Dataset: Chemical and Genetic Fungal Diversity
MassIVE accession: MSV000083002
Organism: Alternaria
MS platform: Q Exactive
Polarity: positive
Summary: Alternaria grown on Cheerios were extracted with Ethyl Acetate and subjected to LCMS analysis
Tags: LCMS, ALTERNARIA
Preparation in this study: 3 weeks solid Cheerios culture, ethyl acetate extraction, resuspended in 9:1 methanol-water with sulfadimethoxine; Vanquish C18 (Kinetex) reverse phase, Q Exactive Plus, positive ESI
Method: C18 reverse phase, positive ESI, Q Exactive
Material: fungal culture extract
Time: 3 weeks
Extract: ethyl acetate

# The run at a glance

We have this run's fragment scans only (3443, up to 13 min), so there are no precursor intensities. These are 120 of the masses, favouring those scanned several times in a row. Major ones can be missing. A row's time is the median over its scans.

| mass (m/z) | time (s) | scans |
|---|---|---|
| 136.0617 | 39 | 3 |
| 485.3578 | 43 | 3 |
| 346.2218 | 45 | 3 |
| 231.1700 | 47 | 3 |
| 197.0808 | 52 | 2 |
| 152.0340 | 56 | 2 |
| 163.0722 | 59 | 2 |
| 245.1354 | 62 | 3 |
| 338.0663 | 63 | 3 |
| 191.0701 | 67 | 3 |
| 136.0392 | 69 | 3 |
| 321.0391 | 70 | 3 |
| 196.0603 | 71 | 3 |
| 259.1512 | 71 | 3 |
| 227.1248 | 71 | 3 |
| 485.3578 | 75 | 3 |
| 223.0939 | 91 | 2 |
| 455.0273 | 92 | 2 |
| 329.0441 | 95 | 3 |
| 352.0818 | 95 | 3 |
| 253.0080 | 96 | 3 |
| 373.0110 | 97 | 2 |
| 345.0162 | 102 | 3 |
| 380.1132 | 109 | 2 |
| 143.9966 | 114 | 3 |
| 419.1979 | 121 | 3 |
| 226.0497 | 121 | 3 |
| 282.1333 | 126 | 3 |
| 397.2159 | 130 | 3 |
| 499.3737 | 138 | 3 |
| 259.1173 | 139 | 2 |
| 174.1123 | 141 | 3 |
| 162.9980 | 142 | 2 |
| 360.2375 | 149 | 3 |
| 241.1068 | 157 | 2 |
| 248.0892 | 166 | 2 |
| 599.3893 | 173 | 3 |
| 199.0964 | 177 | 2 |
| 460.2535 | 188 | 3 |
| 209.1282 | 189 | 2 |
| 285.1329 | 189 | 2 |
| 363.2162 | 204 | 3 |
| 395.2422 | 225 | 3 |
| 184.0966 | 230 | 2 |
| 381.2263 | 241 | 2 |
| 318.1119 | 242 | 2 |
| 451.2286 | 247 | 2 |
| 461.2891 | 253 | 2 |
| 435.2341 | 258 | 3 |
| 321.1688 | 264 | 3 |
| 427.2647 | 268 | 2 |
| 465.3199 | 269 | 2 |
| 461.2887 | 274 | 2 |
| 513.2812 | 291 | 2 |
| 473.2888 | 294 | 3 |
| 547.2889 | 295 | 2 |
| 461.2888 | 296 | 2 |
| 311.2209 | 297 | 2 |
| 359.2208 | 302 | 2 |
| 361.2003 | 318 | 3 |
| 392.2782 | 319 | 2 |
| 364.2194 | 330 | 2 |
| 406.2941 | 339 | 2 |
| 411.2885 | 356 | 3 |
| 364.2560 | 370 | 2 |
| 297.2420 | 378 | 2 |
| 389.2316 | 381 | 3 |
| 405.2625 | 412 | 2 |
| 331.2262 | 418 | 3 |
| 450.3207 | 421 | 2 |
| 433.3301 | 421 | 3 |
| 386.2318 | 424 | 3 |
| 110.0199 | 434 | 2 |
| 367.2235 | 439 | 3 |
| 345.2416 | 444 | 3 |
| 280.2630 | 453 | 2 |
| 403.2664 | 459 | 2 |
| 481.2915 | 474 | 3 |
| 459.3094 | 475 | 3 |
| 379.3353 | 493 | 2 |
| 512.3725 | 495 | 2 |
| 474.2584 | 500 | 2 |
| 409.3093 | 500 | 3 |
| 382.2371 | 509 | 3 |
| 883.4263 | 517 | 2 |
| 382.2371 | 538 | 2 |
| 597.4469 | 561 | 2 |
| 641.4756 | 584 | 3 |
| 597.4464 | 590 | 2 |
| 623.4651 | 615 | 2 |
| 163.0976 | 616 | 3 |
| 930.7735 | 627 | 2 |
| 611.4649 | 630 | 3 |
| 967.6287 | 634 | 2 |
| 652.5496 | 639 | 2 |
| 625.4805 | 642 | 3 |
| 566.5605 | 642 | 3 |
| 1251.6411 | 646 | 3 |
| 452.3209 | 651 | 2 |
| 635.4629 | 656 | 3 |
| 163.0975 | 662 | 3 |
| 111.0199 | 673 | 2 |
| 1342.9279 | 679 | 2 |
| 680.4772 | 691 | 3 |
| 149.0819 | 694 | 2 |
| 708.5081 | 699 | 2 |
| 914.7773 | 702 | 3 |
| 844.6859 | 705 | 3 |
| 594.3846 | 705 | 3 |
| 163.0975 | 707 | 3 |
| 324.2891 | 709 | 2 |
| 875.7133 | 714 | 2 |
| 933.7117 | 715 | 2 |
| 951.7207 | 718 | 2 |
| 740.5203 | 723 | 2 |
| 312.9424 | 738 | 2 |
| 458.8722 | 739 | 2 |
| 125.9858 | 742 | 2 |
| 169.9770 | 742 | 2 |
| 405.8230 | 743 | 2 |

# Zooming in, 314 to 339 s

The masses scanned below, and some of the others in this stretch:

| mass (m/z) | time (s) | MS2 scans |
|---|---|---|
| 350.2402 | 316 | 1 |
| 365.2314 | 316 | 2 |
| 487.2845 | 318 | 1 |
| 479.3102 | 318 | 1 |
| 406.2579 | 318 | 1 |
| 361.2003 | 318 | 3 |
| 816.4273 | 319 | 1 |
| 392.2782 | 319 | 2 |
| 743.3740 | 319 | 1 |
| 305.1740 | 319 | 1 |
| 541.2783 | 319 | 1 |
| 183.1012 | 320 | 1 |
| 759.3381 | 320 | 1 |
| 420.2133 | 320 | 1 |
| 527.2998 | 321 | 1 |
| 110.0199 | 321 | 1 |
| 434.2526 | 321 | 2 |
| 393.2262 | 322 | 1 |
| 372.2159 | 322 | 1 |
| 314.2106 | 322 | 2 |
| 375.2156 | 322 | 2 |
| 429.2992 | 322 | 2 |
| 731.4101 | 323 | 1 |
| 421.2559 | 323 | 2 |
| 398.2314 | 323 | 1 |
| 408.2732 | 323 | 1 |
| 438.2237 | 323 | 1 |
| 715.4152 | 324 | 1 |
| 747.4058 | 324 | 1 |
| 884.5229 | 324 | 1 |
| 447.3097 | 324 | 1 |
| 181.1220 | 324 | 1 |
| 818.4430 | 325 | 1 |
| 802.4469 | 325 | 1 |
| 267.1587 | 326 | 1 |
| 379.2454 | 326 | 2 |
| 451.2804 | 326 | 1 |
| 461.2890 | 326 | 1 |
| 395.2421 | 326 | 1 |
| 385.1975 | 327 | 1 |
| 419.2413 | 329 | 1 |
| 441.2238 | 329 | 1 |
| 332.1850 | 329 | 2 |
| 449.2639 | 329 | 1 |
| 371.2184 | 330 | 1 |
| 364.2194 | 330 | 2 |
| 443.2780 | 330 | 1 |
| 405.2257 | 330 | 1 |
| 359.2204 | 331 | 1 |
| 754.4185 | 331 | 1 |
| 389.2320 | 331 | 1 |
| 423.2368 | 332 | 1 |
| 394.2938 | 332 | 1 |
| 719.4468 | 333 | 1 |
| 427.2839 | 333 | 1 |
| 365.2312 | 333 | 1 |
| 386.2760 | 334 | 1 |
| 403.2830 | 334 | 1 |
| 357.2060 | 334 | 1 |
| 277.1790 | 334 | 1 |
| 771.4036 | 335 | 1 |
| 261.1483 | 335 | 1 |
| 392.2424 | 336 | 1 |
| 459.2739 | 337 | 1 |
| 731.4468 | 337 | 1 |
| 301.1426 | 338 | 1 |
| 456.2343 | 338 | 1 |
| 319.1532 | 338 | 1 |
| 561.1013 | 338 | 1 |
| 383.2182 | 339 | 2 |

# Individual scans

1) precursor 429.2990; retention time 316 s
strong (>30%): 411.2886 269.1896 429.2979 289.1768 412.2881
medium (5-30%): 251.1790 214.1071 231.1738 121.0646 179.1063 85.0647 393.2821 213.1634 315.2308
Likely formula C27H40O4 ([M+H]+, ion C27H41O4+). Confidence 0.80.
Peaks: 85.0647 = C5H9O+ | 121.0646 = C8H9O+ | 179.1063 = C11H15O2+ | 213.1634 = C16H21+ | 231.1738 = C16H23O+ | 251.1790 = C19H23+ | 269.1896 = C19H25O+ | 315.2308 = C21H31O2+ | 411.2886 = C27H39O3+ (H2O lost) | 429.2979 = C27H41O4+ precursor

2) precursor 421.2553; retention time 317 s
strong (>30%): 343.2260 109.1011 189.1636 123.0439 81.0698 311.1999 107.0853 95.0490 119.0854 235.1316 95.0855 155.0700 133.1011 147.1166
Small ions: 155.0700 C8H11O3+, 147.1166 C11H15+, 133.1011 C10H13+, 123.0439 C7H7O2+, 119.0854 C9H11+, 109.1011 C8H13+, 107.0853 C8H11+, 95.0855 C7H11+, 95.0490 C6H7O+, 81.0698 C6H9+.

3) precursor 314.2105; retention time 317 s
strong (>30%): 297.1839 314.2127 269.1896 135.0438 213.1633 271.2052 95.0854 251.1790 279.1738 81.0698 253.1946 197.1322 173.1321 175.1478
Ion formula C20H28NO2+; adduct and structure open. Confidence 0.97.
Peaks: 81.0698 = C6H9+ | 95.0854 = C7H11+ | 135.0438 = C8H7O2+ | 173.1321 = C13H17+ | 175.1478 = C13H19+ | 197.1322 = C15H17+ | 213.1633 = C16H21+ | 251.1790 = C19H23+ (CH5NO2 lost) | 253.1946 = C19H25+ (CH3NO2 lost) | 269.1896 = C19H25O+ (CH3NO lost) | 271.2052 = C19H27O+ (HNCO lost) | 279.1738 = C20H23O+ (H2O + NH3 lost) | 297.1839 = C20H25O2+ (NH3 lost) | 314.2127 = C20H28NO2+ precursor

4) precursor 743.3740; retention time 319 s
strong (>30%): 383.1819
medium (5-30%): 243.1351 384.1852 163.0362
Tentative composition C42H56NaO10+. Confidence 0.87. Likely class: Naphthopyrans.
Peaks: 163.0362 = C7H8NaO3+ | 243.1351 = C14H20NaO2+ | 383.1819 = C21H28NaO5+

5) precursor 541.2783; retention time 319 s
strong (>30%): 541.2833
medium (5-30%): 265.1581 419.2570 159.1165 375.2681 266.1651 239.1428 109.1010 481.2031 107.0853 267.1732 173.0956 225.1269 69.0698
Tentative formulas, best first: C31H41O8+, score 0.83. If C31H41O8+: assigned ions: 419.2570 C28H35O3+, 375.2681 C27H35O+, 267.1732 C19H23O+, 265.1581 C19H21O+, 239.1428 C17H19O+, 225.1269 C16H17O+, 173.0956 C12H13O+, 159.1165 C12H15+, 109.1010 C8H13+, 107.0853 C8H11+, 69.0698 C5H9+.

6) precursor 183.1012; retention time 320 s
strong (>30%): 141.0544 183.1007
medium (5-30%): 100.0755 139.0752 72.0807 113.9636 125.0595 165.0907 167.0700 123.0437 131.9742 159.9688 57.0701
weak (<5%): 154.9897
Likely formula C10H14O3 ([M+H]+, ion C10H15O3+). Confidence 0.87.
Peaks: 57.0701 = C4H9+ | 123.0437 = C7H7O2+ (C3H8O lost) | 125.0595 = C7H9O2+ (C3H6O lost) | 139.0752 = C8H11O2+ (C2H4O lost) | 141.0544 = C7H9O3+ (C3H6 lost) | 165.0907 = C10H13O2+ (H2O lost) | 167.0700 = C9H11O3+ (CH4 lost) | 183.1007 = C10H15O3+ precursor

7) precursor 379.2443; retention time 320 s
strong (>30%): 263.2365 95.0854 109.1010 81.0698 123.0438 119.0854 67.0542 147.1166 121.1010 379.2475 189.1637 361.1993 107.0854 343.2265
Tentative composition C20H36NaO5+. This ion alone may not settle the call. Confidence 0.89.
Peaks: 67.0542 = C5H7+ | 81.0698 = C6H9+ | 95.0854 = C7H11+ | 107.0854 = C8H11+ | 109.1010 = C8H13+ | 119.0854 = C9H11+ | 123.0438 = C7H7O2+ | 147.1166 = C11H15+ | 189.1637 = C14H21+ | 263.2365 = C18H31O+ | 379.2475 = C20H36NaO5+ precursor

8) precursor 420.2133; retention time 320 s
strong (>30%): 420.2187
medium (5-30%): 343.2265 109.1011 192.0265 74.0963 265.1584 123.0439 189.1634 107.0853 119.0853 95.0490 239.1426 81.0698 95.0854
Tentative formulas, best first: C19H35NO7P+, score 0.13. Small ions: 123.0439 C7H7O2+, 119.0853 C9H11+, 109.1011 C8H13+, 107.0853 C8H11+, 95.0854 C7H11+, 95.0490 C6H7O+, 81.0698 C6H9+, 74.0963 C4H12N+.

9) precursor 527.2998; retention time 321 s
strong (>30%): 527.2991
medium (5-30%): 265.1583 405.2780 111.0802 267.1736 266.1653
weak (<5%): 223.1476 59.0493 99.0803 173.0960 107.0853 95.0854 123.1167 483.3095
Formula only (level 4): ion C31H43O7+; adduct uncertain.
Peaks: 59.0493 = C3H7O+ | 95.0854 = C7H11+ | 99.0803 = C6H11O+ | 107.0853 = C8H11+ | 111.0802 = C7H11O+ | 123.1167 = C9H15+ | 173.0960 = C12H13O+ | 223.1476 = C17H19+ | 265.1583 = C19H21O+ | 266.1653 = C19H22O+• | 267.1736 = C19H23O+ | 405.2780 = C28H37O2+ | 483.3095 = C30H43O5+ (CO2 lost) | 527.2991 = C31H43O7+ precursor

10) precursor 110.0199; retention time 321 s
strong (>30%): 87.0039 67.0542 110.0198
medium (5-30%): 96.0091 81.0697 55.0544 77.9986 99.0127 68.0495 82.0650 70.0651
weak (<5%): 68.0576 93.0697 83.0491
Unknown.

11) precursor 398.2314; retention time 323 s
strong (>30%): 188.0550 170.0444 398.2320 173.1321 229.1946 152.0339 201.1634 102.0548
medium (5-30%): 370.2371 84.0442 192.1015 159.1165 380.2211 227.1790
Likely formula C24H31NO4 ([M+H]+, ion C24H32NO4+). Confidence 0.91. Likely class: Pyrrolines.
Peaks: 84.0442 = C4H6NO+ | 102.0548 = C4H8NO2+ | 152.0339 = C7H6NO3+ | 159.1165 = C12H15+ | 170.0444 = C7H8NO4+ | 173.1321 = C13H17+ | 192.1015 = C11H14NO2+ | 201.1634 = C15H21+ | 227.1790 = C17H23+ | 229.1946 = C17H25+ | 370.2371 = C23H32NO3+ (CO lost) | 380.2211 = C24H30NO3+ (H2O lost) | 398.2320 = C24H32NO4+ precursor
Structure candidates for C24H31NO4 [M+H]+, most likely first: Altercrasin E, CC=CC1C=C2C=CC3CC(C)CCC3C2(C)C(=O)C12C(=O)NC(C(C)O)C2=O: 0.15 | CC=CC=CC1C=CC2CC(C)C=CC2C1(C)C(O)=C1C(=O)NC(C(C)O)C1=O (in silico): 0.10 | not listed: 0.75

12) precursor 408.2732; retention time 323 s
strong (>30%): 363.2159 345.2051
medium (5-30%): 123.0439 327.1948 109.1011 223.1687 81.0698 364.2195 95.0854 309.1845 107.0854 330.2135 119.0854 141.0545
Tentative composition C23H38NO5+. Confidence 0.57.
Peaks: 81.0698 = C6H9+ | 95.0854 = C7H11+ | 107.0854 = C8H11+ | 109.1011 = C8H13+ | 119.0854 = C9H11+ | 123.0439 = C7H7O2+ | 141.0545 = C7H9O3+ | 223.1687 = C14H23O2+ | 309.1845 = C21H25O2+ | 327.1948 = C21H27O3+ | 345.2051 = C21H29O4+ | 363.2159 = C21H31O5+ (C2H7N lost)

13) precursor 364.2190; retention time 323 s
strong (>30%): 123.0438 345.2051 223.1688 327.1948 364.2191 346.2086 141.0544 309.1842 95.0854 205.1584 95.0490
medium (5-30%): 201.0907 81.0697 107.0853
Likely formula C21H30O5 ([M+H]+, ion C21H31O5+). What was isolated is the M+1 isotope of that ion. Confidence 0.71.

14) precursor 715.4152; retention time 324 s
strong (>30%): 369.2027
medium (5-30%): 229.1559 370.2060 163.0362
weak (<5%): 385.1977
Tentative composition C42H60NaO8+. Confidence 0.69.
Peaks: 163.0362 = C7H8NaO3+ | 229.1559 = C14H22NaO+ | 369.2027 = C21H30NaO4+

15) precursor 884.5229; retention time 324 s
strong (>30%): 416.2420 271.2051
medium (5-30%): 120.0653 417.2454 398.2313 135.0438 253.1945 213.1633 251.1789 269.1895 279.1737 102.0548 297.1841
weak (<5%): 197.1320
Small ions: 120.0653 C4H10NO3+, 102.0548 C4H8NO2+.

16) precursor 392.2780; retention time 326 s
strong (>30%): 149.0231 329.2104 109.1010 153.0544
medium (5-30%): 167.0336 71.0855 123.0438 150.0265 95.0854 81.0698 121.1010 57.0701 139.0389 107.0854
Likely formula C23H34O4 ([M+NH4]+, ion C23H38NO4+). Confidence 0.96. Likely class: Prenol lipids.
Peaks: 57.0701 = C4H9+ | 71.0855 = C5H11+ | 81.0698 = C6H9+ | 95.0854 = C7H11+ | 107.0854 = C8H11+ | 109.1010 = C8H13+ | 123.0438 = C7H7O2+ | 139.0389 = C7H7O3+ | 149.0231 = C8H5O3+ | 153.0544 = C8H9O3+ | 167.0336 = C8H7O4+ | 329.2104 = C21H29O3+

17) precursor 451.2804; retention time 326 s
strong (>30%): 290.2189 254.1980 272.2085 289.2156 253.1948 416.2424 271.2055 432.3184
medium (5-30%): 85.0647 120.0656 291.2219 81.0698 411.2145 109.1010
Appears at about the same time as scan 1, and together they fit one molecule, C27H40O4, as [M+H]+ there and [M+Na]+ here. That would make the ion C27H40NaO4+.

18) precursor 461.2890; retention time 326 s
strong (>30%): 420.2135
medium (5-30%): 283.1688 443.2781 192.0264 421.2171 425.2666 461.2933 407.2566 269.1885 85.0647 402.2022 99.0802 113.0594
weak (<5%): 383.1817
Likely formula C27H40O6 ([M+H]+, ion C27H41O6+). Some main peaks are unassigned, so the spectrum may be mixed.

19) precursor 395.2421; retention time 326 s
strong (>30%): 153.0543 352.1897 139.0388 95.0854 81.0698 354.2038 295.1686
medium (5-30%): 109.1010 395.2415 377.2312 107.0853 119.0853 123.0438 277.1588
Likely formula C22H34O6 ([M+H]+, ion C22H35O6+). Confidence 0.89. Likely class: Prenol lipids.
Peaks: 81.0698 = C6H9+ | 95.0854 = C7H11+ | 107.0853 = C8H11+ | 109.1010 = C8H13+ | 119.0853 = C9H11+ | 123.0438 = C7H7O2+ | 139.0388 = C7H7O3+ | 153.0543 = C8H9O3+ | 277.1588 = C20H21O+ | 295.1686 = C20H23O2+ | 354.2038 = C19H30O6+• | 377.2312 = C22H33O5+ (H2O lost) | 395.2415 = C22H35O6+ precursor

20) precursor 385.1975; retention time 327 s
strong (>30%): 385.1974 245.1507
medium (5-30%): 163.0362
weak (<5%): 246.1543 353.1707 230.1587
Likely formula C21H30O5 ([M+Na]+, ion C21H30NaO5+). Confidence 0.72.
Peaks: 163.0362 = C7H8NaO3+ | 245.1507 = C14H22NaO2+ | 385.1974 = C21H30NaO5+ precursor
Structure candidates for C21H30O5 [M+Na]+, most likely first: Talarolutin A, CC1CC(=O)C2=C(O1)OC1(C)CCC3C(C)(C)C(O)CC(=O)C3(C)C1C2: 0.06 | CC1CC(=O)C2=C(O1)OC1(C)CCC3(O)C(C)(C)CCC(=O)C3(C)C1C2: 0.04 | not listed: 0.90

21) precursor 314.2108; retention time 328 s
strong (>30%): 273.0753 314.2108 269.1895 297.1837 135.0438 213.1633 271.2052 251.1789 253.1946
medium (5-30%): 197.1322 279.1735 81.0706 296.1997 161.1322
Tentative composition C20H28NO2+. Confidence 0.61.
Peaks: 81.0706 = C6H9+ | 135.0438 = C8H7O2+ | 161.1322 = C12H17+ | 197.1322 = C15H17+ | 213.1633 = C16H21+ | 251.1789 = C19H23+ (CH5NO2 lost) | 253.1946 = C19H25+ (CH3NO2 lost) | 269.1895 = C19H25O+ (CH3NO lost) | 271.2052 = C19H27O+ (HNCO lost) | 279.1735 = C20H23O+ (H2O + NH3 lost) | 296.1997 = C20H26NO+ (H2O lost) | 297.1837 = C20H25O2+ (NH3 lost) | 314.2108 = C20H28NO2+ precursor

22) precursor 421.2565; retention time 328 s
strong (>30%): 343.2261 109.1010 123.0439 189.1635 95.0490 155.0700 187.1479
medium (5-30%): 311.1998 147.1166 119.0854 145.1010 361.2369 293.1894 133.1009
Likely formula C24H36O6 ([M+H]+, ion C24H37O6+). Confidence 0.77.
Peaks: 95.0490 = C6H7O+ | 109.1010 = C8H13+ | 119.0854 = C9H11+ | 123.0439 = C7H7O2+ | 133.1009 = C10H13+ | 145.1010 = C11H13+ | 147.1166 = C11H15+ | 155.0700 = C8H11O3+ | 187.1479 = C14H19+ | 189.1635 = C14H21+ | 293.1894 = C21H25O+ | 311.1998 = C21H27O2+ | 343.2261 = C22H31O3+ (C2H6O3 lost) | 361.2369 = C22H33O4+ (C2H4O2 lost)

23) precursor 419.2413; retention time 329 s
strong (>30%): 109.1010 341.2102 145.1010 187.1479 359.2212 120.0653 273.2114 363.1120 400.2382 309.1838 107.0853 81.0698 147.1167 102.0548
Tentative composition C24H35O6+. This scan alone may not settle the call. Confidence 0.90.
Peaks: 81.0698 = C6H9+ | 107.0853 = C8H11+ | 109.1010 = C8H13+ | 145.1010 = C11H13+ | 147.1167 = C11H15+ | 187.1479 = C14H19+ | 309.1838 = C21H25O2+ | 341.2102 = C22H29O3+ (C2H6O3 lost) | 359.2212 = C22H31O4+ (C2H4O2 lost)
Structure candidates, most likely first: Skeletocutin E, CC1=C(CCCCCCCCCCCCCCC2=C(C)C(=O)OC2=O)C(=O)OC1=O as [M+H]+: 0.19 | Skeletocutin J, CC1=C(CCCCCCCCCCCCCCC=C(CC(=O)O)C(=O)O)C(=O)OC1=O as [M+H-H2O]+: 0.03 | CC(C)C1=CC23CCC4C(C)(C(=O)O)CCCC4(C)C2CC1C(C(=O)O)C3C(=O)O as [M+H]+: 0.03 | not listed: 0.75

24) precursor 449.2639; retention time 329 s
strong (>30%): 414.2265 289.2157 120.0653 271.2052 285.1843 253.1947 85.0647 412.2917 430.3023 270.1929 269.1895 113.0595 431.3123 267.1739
Tentative composition C24H37N2O6+. Confidence 0.83.
Peaks: 85.0647 = C5H9O+ | 113.0595 = C6H9O2+ | 120.0653 = C4H10NO3+ | 253.1947 = C19H25+ | 267.1739 = C19H23O+ | 269.1895 = C19H25O+ | 271.2052 = C19H27O+ | 285.1843 = C19H25O2+ | 289.2157 = C19H29O2+ | 414.2265 = C24H32NO5+ (H2O + NH3 lost)

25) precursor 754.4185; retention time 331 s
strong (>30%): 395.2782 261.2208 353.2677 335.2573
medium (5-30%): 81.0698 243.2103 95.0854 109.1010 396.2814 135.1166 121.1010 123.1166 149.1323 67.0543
Tentative formulas, best first: C39H64NO11S+, score 0.08. Small ions: 149.1323 C11H17+, 135.1166 C10H15+, 123.1166 C9H15+, 109.1010 C8H13+, 95.0854 C7H11+, 81.0698 C6H9+, 67.0543 C5H7+.

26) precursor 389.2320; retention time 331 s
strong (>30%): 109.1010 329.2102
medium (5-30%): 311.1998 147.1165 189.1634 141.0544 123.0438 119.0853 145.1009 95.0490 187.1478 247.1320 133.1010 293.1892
Likely formula C23H32O5 ([M+H]+, ion C23H33O5+). Confidence 0.89. Likely class: Prenol lipids.
Peaks: 95.0490 = C6H7O+ | 109.1010 = C8H13+ | 119.0853 = C9H11+ | 123.0438 = C7H7O2+ | 133.1010 = C10H13+ | 141.0544 = C7H9O3+ | 145.1009 = C11H13+ | 147.1165 = C11H15+ | 187.1478 = C14H19+ | 189.1634 = C14H21+ | 247.1320 = C15H19O3+ | 293.1892 = C21H25O+ | 311.1998 = C21H27O2+ (C2H6O3 lost) | 329.2102 = C21H29O3+ (C2H4O2 lost)
Structure candidates for C23H32O5 [M+H]+, most likely first: Tricycloalternarene b, CC(=O)OCC(C)=CCCC(C)C1=CCC2(C)OC3=C(CC12)C(=O)C(O)CC3: 0.11 | CC(=O)OC(C)(C)C=CCC(C)C1=CCC2(C)OC3=C(CC12)C(=O)C(O)CC3 (in silico): 0.04 | CC(=O)OCC(C)=CCCC(C)C1=CCC2(C)OC3=C(CC12)C(=O)CCC3O (in silico): 0.04 | not listed: 0.81

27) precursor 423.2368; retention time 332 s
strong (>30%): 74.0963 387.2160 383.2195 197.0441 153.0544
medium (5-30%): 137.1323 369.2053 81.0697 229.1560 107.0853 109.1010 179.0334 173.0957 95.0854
Likely formula C23H34O7 ([M+H]+, ion C23H35O7+). Confidence 0.75.
Peaks: 81.0697 = C6H9+ | 95.0854 = C7H11+ | 107.0853 = C8H11+ | 109.1010 = C8H13+ | 137.1323 = C10H17+ | 153.0544 = C8H9O3+ | 173.0957 = C12H13O+ | 179.0334 = C9H7O4+ | 197.0441 = C9H9O5+ | 369.2053 = C23H29O4+ (3 H2O lost) | 387.2160 = C23H31O5+ (2 H2O lost)

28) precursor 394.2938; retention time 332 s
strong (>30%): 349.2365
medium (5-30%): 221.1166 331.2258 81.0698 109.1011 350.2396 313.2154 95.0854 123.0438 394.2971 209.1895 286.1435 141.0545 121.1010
Tentative composition C23H40NO4+. Confidence 0.77.
Peaks: 81.0698 = C6H9+ | 95.0854 = C7H11+ | 109.1011 = C8H13+ | 123.0438 = C7H7O2+ | 141.0545 = C7H9O3+ | 209.1895 = C14H25O+ | 221.1166 = C13H17O3+ | 313.2154 = C21H29O2+ | 331.2258 = C21H31O3+ | 349.2365 = C21H33O4+ (C2H7N lost) | 394.2971 = C23H40NO4+ precursor

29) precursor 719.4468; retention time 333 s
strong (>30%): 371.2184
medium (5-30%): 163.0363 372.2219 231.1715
Tentative composition C42H64NaO8+. Confidence 0.67.
Peaks: 163.0363 = C7H8NaO3+ | 231.1715 = C14H24NaO+ | 371.2184 = C21H32NaO4+

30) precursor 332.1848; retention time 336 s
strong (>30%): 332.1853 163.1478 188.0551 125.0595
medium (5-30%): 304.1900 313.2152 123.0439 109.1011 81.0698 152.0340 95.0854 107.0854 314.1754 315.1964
Ion formula C19H26NO4+; adduct and structure open. Confidence 0.97.
Peaks: 81.0698 = C6H9+ | 95.0854 = C7H11+ | 107.0854 = C8H11+ | 109.1011 = C8H13+ | 123.0439 = C7H7O2+ | 125.0595 = C7H9O2+ | 152.0340 = C7H6NO3+ | 163.1478 = C12H19+ | 304.1900 = C18H26NO3+ (CO lost) | 314.1754 = C19H24NO3+ (H2O lost) | 332.1853 = C19H26NO4+ precursor

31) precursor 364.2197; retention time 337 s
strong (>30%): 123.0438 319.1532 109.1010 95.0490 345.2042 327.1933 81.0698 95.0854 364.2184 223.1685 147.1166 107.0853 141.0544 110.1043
Likely formula C21H30O5 ([M+H]+, ion C21H31O5+). What was isolated is the M+1 isotope of that ion. Confidence 0.73.

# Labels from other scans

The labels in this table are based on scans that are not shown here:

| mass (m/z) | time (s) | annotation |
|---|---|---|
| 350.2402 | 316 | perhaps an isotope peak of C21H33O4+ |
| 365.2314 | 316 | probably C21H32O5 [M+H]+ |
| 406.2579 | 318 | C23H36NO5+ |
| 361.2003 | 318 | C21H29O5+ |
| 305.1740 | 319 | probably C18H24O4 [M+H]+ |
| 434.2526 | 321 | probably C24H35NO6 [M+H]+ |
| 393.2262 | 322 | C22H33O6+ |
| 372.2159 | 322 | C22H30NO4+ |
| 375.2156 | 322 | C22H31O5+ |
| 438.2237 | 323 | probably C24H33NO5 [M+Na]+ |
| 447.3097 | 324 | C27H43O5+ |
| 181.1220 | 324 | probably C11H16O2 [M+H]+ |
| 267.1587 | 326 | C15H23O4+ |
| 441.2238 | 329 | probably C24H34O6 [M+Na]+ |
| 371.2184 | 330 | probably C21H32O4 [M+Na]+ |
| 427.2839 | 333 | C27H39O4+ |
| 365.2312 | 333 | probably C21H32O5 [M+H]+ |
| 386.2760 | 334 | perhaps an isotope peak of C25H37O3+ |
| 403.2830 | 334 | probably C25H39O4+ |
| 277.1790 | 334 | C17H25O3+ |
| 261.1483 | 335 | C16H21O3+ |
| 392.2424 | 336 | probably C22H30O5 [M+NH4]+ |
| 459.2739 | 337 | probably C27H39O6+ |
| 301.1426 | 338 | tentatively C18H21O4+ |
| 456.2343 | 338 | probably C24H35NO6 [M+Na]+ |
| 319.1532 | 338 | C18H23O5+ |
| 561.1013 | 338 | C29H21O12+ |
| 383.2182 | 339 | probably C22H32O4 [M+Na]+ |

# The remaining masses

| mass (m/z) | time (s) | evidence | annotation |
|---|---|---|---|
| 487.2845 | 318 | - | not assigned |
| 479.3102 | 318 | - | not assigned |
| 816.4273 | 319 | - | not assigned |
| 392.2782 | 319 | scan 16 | probably C23H34O4 [M+NH4]+ |
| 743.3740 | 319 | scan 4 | tentatively C42H56NaO10+ |
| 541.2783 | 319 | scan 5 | not assigned |
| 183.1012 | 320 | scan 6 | probably C10H14O3 [M+H]+ |
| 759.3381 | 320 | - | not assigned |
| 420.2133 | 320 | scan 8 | not assigned |
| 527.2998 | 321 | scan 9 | C31H43O7+ |
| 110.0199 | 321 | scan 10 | not assigned |
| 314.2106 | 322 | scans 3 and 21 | C20H28NO2+ |
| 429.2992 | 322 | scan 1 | probably C27H40O4 [M+H]+ |
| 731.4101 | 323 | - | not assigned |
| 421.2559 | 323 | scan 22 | probably C24H36O6 [M+H]+ |
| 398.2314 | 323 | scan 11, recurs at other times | probably C24H31NO4 [M+H]+ (perhaps background, or a peak's tail) |
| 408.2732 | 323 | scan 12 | tentatively C23H38NO5+ |
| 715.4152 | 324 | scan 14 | tentatively C42H60NaO8+ |
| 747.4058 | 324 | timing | probably [2M+Na]+ of the molecule that gives 385.1975 (C21H30O5) |
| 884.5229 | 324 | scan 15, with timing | probably [2M+NH4]+ of the molecule that gives 434.2526 (C24H35NO6) |
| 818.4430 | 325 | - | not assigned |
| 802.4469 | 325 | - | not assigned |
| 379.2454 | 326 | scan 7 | tentatively C20H36NaO5+ |
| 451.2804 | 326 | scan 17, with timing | tentatively C27H40NaO4+, though it may just be [M+NH4]+ of the molecule that gives 434.2526 (C24H35NO6) |
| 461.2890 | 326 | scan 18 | probably C27H40O6 [M+H]+ (the spectrum may be mixed) |
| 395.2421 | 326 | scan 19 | probably C22H34O6 [M+H]+ |
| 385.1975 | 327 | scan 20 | probably C21H30O5 [M+Na]+ |
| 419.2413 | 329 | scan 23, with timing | probably [M+H]+ of the molecule that gives 441.2238 (C24H34O6) |
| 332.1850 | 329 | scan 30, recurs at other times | C19H26NO4+ (perhaps background, or a peak's tail) |
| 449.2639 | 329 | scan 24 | tentatively C24H37N2O6+ |
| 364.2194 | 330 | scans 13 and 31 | perhaps an isotope peak of C21H31O5+ |
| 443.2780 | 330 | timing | probably [M+H-H2O]+ of the molecule that gives 461.2890 (C27H40O6) |
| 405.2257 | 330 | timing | probably [M+H-H2O]+ of the molecule that gives 423.2368 (C23H34O7) |
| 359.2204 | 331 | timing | probably [M+H-2H2O]+ of the molecule that gives 395.2421 (C22H34O6) |
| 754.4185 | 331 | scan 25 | not assigned |
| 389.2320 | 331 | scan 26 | probably C23H32O5 [M+H]+ |
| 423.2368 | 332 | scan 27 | probably C23H34O7 [M+H]+ |
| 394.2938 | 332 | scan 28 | tentatively C23H40NO4+ |
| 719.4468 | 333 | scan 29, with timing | probably [2M+Na]+ of the molecule that gives 371.2184 (C21H32O4) |
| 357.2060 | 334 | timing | probably [M+H-H2O]+ of the molecule that gives 392.2424 (C22H30O5) |
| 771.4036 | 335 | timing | probably [2M+Na]+ of the molecule that gives 392.2424 (C22H30O5) |
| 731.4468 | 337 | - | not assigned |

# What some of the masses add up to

- At 321 s, 2 masses probably come from one molecule, C24H35NO6: 434.2526 [M+H]+ and 884.5229 [2M+NH4]+.
- At 326 s, 2 masses probably come from one molecule, C27H40O6: 461.2890 [M+H]+ and 443.2780 [M+H-H2O]+.
- At 326 s, 2 masses probably come from one molecule, C22H34O6: 395.2421 [M+H]+ and 359.2204 [M+H-2H2O]+.
- At 327 s, 2 masses probably come from one molecule, C21H30O5: 385.1975 [M+Na]+ and 747.4058 [2M+Na]+.
- At 329 s, 2 masses probably come from one molecule, C24H34O6: 441.2238 [M+Na]+ and 419.2413 [M+H]+.
- At 330 s, 2 masses probably come from one molecule, C21H32O4: 371.2184 [M+Na]+ and 719.4468 [2M+Na]+.
- At 332 s, 2 masses probably come from one molecule, C23H34O7: 423.2368 [M+H]+ and 405.2257 [M+H-H2O]+.
- At 336 s, 3 masses probably come from one molecule, C22H30O5: 392.2424 [M+NH4]+, 357.2060 [M+H-H2O]+ and 771.4036 [2M+Na]+.